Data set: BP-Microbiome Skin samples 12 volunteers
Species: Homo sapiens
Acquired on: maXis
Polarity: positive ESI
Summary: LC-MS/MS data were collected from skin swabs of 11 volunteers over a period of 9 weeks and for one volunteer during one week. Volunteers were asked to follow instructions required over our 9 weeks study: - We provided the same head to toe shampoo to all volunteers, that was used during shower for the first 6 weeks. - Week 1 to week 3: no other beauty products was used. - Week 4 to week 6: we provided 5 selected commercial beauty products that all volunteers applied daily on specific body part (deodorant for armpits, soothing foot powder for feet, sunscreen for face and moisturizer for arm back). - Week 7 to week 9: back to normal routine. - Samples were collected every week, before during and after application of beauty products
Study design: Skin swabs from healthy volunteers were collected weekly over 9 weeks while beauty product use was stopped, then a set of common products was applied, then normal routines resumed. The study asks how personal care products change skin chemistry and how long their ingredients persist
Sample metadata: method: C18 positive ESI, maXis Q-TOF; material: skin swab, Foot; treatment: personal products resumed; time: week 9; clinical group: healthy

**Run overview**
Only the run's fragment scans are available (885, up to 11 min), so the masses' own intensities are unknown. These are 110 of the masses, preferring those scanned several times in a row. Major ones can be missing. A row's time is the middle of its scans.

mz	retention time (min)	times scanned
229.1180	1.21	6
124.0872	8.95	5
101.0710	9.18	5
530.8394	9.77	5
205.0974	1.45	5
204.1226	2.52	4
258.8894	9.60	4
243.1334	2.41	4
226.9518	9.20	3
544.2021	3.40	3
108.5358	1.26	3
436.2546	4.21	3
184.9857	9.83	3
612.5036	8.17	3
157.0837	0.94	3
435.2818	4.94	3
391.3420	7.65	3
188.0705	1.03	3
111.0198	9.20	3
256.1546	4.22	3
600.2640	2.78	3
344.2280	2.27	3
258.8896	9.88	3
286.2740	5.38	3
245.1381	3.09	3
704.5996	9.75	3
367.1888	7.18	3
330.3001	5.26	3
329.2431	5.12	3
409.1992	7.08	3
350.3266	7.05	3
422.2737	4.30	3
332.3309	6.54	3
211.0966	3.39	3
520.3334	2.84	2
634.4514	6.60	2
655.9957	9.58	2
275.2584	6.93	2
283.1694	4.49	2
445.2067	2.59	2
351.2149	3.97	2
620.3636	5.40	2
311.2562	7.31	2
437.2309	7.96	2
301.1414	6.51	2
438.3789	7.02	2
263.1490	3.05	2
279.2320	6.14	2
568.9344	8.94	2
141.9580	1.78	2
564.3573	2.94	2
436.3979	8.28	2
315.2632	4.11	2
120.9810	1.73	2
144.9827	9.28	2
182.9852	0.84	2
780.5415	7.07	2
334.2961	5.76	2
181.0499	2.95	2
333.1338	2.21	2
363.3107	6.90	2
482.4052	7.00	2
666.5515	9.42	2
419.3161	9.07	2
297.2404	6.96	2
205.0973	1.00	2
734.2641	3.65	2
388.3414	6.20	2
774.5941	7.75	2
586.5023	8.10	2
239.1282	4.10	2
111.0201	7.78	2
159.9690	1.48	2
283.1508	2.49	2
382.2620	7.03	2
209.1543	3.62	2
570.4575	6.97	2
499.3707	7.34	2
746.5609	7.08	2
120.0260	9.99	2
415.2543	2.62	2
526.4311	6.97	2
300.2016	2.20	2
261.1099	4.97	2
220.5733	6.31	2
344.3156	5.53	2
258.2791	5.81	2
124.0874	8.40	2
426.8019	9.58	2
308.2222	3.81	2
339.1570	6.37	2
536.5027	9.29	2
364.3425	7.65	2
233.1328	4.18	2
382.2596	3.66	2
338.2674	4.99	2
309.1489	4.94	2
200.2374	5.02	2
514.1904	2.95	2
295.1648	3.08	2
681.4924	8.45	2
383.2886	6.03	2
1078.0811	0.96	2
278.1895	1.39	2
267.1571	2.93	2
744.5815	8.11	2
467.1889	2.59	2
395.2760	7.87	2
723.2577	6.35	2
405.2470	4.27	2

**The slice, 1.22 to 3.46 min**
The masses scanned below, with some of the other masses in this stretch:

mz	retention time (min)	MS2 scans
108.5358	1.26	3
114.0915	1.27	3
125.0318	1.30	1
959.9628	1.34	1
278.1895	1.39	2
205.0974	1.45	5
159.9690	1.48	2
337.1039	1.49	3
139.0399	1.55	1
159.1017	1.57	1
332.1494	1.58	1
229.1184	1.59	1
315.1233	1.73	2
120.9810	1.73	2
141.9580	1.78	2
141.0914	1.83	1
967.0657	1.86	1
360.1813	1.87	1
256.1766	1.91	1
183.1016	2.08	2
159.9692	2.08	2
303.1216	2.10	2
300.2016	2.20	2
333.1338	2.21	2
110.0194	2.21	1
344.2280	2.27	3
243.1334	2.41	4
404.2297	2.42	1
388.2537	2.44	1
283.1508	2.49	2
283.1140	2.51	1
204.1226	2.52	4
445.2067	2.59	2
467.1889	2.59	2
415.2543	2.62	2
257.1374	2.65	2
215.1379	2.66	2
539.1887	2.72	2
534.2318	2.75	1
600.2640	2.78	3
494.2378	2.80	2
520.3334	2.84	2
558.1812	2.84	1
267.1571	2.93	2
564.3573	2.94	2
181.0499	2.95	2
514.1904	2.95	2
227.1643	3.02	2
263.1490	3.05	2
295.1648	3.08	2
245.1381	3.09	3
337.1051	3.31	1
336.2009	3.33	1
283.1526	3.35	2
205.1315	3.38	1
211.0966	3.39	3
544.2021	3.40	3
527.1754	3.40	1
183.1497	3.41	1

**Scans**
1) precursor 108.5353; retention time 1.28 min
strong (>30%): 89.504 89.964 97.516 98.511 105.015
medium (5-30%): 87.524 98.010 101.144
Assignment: Likely inorganic or metal-containing ion. A better scan would help confirm this. Confidence 0.59.

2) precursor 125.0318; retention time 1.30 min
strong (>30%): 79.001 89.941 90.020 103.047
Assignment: Best ion formula, uncertain: C3H6N2NaO2+. Another ion of the same compound would help confirm this. Some main peaks are unassigned, so the spectrum may be mixed.

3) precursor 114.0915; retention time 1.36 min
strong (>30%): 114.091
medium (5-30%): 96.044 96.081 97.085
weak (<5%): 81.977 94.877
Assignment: C6H12NO+; most likely C6H11NO as [M+H]+. No structure assigned.

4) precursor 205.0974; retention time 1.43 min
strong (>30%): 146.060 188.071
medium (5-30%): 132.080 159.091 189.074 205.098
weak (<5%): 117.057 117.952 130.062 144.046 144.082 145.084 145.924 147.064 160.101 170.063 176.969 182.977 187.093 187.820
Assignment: [M+H]+ of C11H12N2O2, probably Tryptophan, NC(Cc1c[nH]c2ccccc12)C(=O)O. Confidence 0.87. Likely class: Indoles and derivatives. A better scan would help confirm this.
Candidates for C11H12N2O2 [M+H]+, with the chance of each: 87% Tryptophan, NC(Cc1c[nH]c2ccccc12)C(=O)O | 13% none of these
Annotated peaks: 132.080 C9H10N+ (C2H3NO2 lost) | 146.060 C9H8NO+ (C2H5NO lost) | 159.091 C10H11N2+ tryptophan immonium | 188.071 C11H10NO2+ (NH3 lost) | 205.098 precursor

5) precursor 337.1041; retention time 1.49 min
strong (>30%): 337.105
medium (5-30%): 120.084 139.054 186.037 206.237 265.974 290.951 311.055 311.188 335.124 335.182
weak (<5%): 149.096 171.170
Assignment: Best ion formula, uncertain: C18H18NaO5+. Another ion of the same compound would help confirm this. Some main peaks are unassigned, so the spectrum may be mixed.

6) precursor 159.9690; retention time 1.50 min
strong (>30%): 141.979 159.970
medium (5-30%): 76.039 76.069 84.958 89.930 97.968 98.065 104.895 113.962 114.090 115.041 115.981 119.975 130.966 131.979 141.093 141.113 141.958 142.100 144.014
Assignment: Best ion formula, uncertain: C4H2NO4S+. A better scan would help confirm this. Some main peaks are unassigned, so the spectrum may be mixed.

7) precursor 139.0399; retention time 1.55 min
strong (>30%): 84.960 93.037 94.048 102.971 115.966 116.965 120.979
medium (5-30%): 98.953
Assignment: Best ion formula, uncertain: C7H7O3+. A better scan would help confirm this. Some main peaks are unassigned, so the spectrum may be mixed.

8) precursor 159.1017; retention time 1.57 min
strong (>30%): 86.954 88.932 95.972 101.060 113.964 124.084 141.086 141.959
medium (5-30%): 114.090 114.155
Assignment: Best ion formula, uncertain: C8H15O3+. A better scan would help confirm this. Some main peaks are unassigned, so the spectrum may be mixed.

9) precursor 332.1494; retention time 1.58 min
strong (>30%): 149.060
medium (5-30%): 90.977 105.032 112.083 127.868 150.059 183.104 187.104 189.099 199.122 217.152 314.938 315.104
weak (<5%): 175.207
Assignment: Best ion formula, uncertain: C18H22NO5+.

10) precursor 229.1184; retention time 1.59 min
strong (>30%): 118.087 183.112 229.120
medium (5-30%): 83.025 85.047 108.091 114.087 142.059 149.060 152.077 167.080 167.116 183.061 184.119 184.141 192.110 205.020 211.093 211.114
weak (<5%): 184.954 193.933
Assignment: C10H17N2O4+; most likely C10H16N2O4 as [M+H]+. No structure assigned. Confidence 0.70.
Candidates for C10H16N2O4 [M+H]+, with the chance of each: 43% Pyroglutamylvaline, CC(C)C(NC(=O)C1CCC(=O)N1)C(=O)O | 57% none of these
Annotated peaks: 83.025 C3H3N2O+ | 118.087 C5H12NO2+ | 149.060 C9H9O2+ | 167.080 C8H11N2O2+ (C2H6O2 lost) | 167.116 C9H15N2O+ (CH2O3 lost) | 183.112 C9H15N2O2+ (CH2O2 lost) | 229.120 precursor

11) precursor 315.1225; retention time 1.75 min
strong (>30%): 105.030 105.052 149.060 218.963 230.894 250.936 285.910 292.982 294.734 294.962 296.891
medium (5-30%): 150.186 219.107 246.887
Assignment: Best ion formula, uncertain: C18H19O5+. A better scan would help confirm this. Some main peaks are unassigned, so the spectrum may be mixed.

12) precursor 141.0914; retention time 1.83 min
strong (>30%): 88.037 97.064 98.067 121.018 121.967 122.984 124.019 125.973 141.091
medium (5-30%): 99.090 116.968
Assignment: Best ion formula, uncertain: C8H13O2+. A better scan would help confirm this. Some main peaks are unassigned, so the spectrum may be mixed.

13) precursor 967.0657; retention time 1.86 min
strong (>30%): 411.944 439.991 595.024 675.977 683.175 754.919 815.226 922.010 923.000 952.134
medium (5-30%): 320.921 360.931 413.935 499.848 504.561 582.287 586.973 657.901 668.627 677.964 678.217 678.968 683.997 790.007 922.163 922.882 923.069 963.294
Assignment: Precursor loses CO2 to 923.069, C2H7N to 922.010. No formula scored well. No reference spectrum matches.

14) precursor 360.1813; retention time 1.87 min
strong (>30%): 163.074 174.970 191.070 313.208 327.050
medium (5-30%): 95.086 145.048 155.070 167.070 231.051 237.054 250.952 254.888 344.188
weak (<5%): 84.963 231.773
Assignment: Best ion formula, uncertain: C20H26NO5+. A better scan would help confirm this. Some main peaks are unassigned, so the spectrum may be mixed.

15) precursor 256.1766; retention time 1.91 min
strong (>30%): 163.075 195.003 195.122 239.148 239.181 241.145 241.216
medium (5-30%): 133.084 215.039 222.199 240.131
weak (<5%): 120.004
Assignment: Composition C10H26NO6+; not identified further. A better scan would help confirm this. Some main peaks are unassigned, so the spectrum may be mixed.

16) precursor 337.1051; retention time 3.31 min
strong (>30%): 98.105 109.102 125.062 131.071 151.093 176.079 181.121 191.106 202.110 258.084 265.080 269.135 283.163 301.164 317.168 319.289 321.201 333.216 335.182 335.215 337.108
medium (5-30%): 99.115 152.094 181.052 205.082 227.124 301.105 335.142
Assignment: By mass alone: 109.102 C8H13+, 99.115 C7H15+. No formula scored well. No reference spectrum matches.

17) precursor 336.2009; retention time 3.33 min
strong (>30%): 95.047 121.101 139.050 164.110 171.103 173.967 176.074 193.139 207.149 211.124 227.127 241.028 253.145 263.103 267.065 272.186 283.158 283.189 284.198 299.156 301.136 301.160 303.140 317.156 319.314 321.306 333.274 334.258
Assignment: Precursor loses CH2O2 + H2O to 272.186. By mass alone: 121.101 C9H13+. No formula scored well. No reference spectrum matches.

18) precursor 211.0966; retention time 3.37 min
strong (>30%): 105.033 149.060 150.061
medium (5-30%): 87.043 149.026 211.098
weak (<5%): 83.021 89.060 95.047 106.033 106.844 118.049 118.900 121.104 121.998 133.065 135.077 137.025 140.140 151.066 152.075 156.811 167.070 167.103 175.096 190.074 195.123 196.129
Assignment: [M+H]+ of C11H14O4; best candidate, uncertain: 2-(2-Hydroxyethoxy)ethyl benzoate, O=C(OCCOCCO)c1ccccc1. Confidence 0.58. Likely class: Benzene and substituted derivatives. A better scan would help confirm this.
Candidates for C11H14O4 [M+H]+, with the chance of each: 58% 2-(2-Hydroxyethoxy)ethyl benzoate, O=C(OCCOCCO)c1ccccc1 | 42% none of these
Annotated peaks: 87.043 C4H7O2+ | 105.033 C7H5O+ | 149.060 C9H9O2+ (C2H6O2 lost) | 211.098 precursor

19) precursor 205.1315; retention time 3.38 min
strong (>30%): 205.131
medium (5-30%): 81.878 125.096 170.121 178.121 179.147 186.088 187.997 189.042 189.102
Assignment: Best ion formula, uncertain: C10H18N2NaO+. A better scan would help confirm this.

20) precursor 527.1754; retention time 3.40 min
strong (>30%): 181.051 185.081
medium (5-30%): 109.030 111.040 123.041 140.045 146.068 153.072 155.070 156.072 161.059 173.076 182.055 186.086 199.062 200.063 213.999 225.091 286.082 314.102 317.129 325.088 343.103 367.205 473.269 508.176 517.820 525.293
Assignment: C24H31O13+; most likely C24H30O13 as [M+H]+. No structure assigned. Confidence 0.78.
Candidates for C24H30O13 [M+H]+, with the chance of each: 29% COc1cc(C(=O)OCC2OC(Oc3cc(OC)c(OC)c(OC)c3)C(O)C(O)C2O)cc(OC)c1O | 5% COc1cc(OC)c(OC2OC(COC(=O)c3cc(OC)c(O)c(OC)c3)C(O)C(O)C2O)c(OC)c1 (in silico) | 66% none of these
Annotated peaks: 109.030 C6H5O2+ | 155.070 C8H11O3+ | 161.059 C10H9O2+ | 181.051 C9H9O4+ | 185.081 C9H13O4+ | 225.091 C15H13O2+ | 343.103 C15H19O9+

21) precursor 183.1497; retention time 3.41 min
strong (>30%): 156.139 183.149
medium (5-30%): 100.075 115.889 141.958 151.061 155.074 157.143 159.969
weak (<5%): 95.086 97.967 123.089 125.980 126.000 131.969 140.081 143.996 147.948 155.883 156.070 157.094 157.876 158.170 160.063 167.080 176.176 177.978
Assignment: C10H19N2O+; most likely C10H18N2O as [M+H]+. No structure assigned. A better scan would help confirm this. Confidence 0.89.
Annotated peaks: 95.086 C7H11+ (C3H8N2O lost) | 100.075 C5H10NO+ (C5H9N lost) | 156.139 C9H18NO+ (HCN lost) | 183.149 precursor

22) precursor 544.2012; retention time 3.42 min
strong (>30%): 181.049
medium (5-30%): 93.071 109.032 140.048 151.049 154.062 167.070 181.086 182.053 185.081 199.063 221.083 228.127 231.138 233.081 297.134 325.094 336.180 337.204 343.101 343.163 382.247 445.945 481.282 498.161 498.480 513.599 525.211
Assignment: Elutes with scan 20, and the two masses fit one molecule, C24H30O13, as [M+H]+ there and [M+NH4]+ here. The ion is then C24H34NO13+.
Annotated peaks: 93.071 C7H9+ | 167.070 C9H11O3+ | 181.049 C9H9O4+ | 181.086 C10H13O3+ | 185.081 C9H13O4+ | 231.138 C15H19O2+ | 233.081 C13H13O4+ | 297.134 C15H21O6+ | 325.094 C15H17O8+ | 336.180 C18H26NO5+ | 343.101 C15H19O9+ | 498.161 C22H28NO12+ (C2H6O lost)

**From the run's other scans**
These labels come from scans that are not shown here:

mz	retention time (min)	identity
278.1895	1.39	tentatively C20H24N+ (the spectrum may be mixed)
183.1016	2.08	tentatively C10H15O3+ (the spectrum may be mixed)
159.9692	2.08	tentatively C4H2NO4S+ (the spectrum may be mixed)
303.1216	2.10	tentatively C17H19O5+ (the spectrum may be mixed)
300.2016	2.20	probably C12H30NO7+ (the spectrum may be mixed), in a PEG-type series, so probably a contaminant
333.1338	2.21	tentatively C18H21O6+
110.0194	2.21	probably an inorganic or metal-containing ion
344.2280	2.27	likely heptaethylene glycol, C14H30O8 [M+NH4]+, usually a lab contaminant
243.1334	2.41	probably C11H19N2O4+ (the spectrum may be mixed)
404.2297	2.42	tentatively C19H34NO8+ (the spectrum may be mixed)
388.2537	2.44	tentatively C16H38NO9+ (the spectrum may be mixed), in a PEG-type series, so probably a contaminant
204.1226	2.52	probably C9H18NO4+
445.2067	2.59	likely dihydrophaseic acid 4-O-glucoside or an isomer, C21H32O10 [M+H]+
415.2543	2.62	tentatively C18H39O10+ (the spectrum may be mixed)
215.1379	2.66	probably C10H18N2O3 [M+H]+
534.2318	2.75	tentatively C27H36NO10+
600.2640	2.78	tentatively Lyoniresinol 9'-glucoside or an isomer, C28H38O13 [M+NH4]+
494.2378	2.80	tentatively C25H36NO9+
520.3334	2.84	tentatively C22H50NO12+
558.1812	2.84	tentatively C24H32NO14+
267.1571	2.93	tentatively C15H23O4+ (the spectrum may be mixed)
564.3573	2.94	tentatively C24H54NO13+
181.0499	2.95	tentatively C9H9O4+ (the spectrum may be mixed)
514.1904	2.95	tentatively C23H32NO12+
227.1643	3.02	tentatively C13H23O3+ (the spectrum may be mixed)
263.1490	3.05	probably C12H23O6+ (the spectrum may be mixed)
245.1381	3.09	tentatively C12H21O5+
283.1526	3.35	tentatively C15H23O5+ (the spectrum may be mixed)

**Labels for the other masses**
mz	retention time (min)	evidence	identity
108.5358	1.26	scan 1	probably an inorganic or metal-containing ion
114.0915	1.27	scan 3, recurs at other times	probably C6H11NO [M+H]+ (perhaps background, or a peak's tail)
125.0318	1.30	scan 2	tentatively C3H6N2NaO2+ (the spectrum may be mixed)
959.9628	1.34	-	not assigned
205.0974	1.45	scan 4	likely Tryptophan, C11H12N2O2 [M+H]+
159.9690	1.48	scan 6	tentatively C4H2NO4S+ (the spectrum may be mixed)
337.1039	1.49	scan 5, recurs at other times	tentatively C18H18NaO5+ (the spectrum may be mixed) (perhaps background, or a peak's tail)
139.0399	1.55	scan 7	tentatively C7H7O3+ (the spectrum may be mixed)
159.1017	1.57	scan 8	tentatively C8H15O3+ (the spectrum may be mixed)
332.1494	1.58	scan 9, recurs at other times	tentatively C18H22NO5+ (perhaps background, or a peak's tail)
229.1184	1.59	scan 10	probably C10H16N2O4 [M+H]+
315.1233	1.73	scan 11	tentatively C18H19O5+ (the spectrum may be mixed)
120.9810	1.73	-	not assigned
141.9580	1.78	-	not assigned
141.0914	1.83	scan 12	tentatively C8H13O2+ (the spectrum may be mixed)
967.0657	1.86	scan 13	not assigned
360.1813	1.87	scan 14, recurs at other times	tentatively C20H26NO5+ (the spectrum may be mixed) (perhaps background, or a peak's tail)
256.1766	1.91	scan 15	probably C10H26NO6+ (the spectrum may be mixed), in a PEG-type series, so probably a contaminant
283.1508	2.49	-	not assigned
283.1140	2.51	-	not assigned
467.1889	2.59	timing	probably [M+Na]+ of the molecule that gives 445.2067 (likely dihydrophaseic acid 4-O-glucoside or an isomer)
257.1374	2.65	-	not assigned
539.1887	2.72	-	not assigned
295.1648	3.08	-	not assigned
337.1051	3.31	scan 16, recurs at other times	not assigned (perhaps background, or a peak's tail)
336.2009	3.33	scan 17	not assigned
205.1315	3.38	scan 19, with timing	probably [M+Na]+ of the molecule that gives 183.1497 (C10H18N2O)
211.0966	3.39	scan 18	tentatively 2-(2-Hydroxyethoxy)ethyl benzoate, C11H14O4 [M+H]+, usually a lab contaminant
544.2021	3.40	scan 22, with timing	probably [M+NH4]+ of the molecule that gives 527.1754 (C24H30O13)
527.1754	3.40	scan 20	probably C24H30O13 [M+H]+
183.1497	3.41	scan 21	probably C10H18N2O [M+H]+

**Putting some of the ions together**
- At 2.59 min, 2 masses probably come from one molecule, likely dihydrophaseic acid 4-O-glucoside or an isomer (C21H32O10): 445.2067 [M+H]+ and 467.1889 [M+Na]+.
- At 3.40 min, 2 masses probably come from one molecule, C24H30O13: 527.1754 [M+H]+ and 544.2021 [M+NH4]+.
- At 3.41 min, 2 masses probably come from one molecule, C10H18N2O: 183.1497 [M+H]+ and 205.1315 [M+Na]+.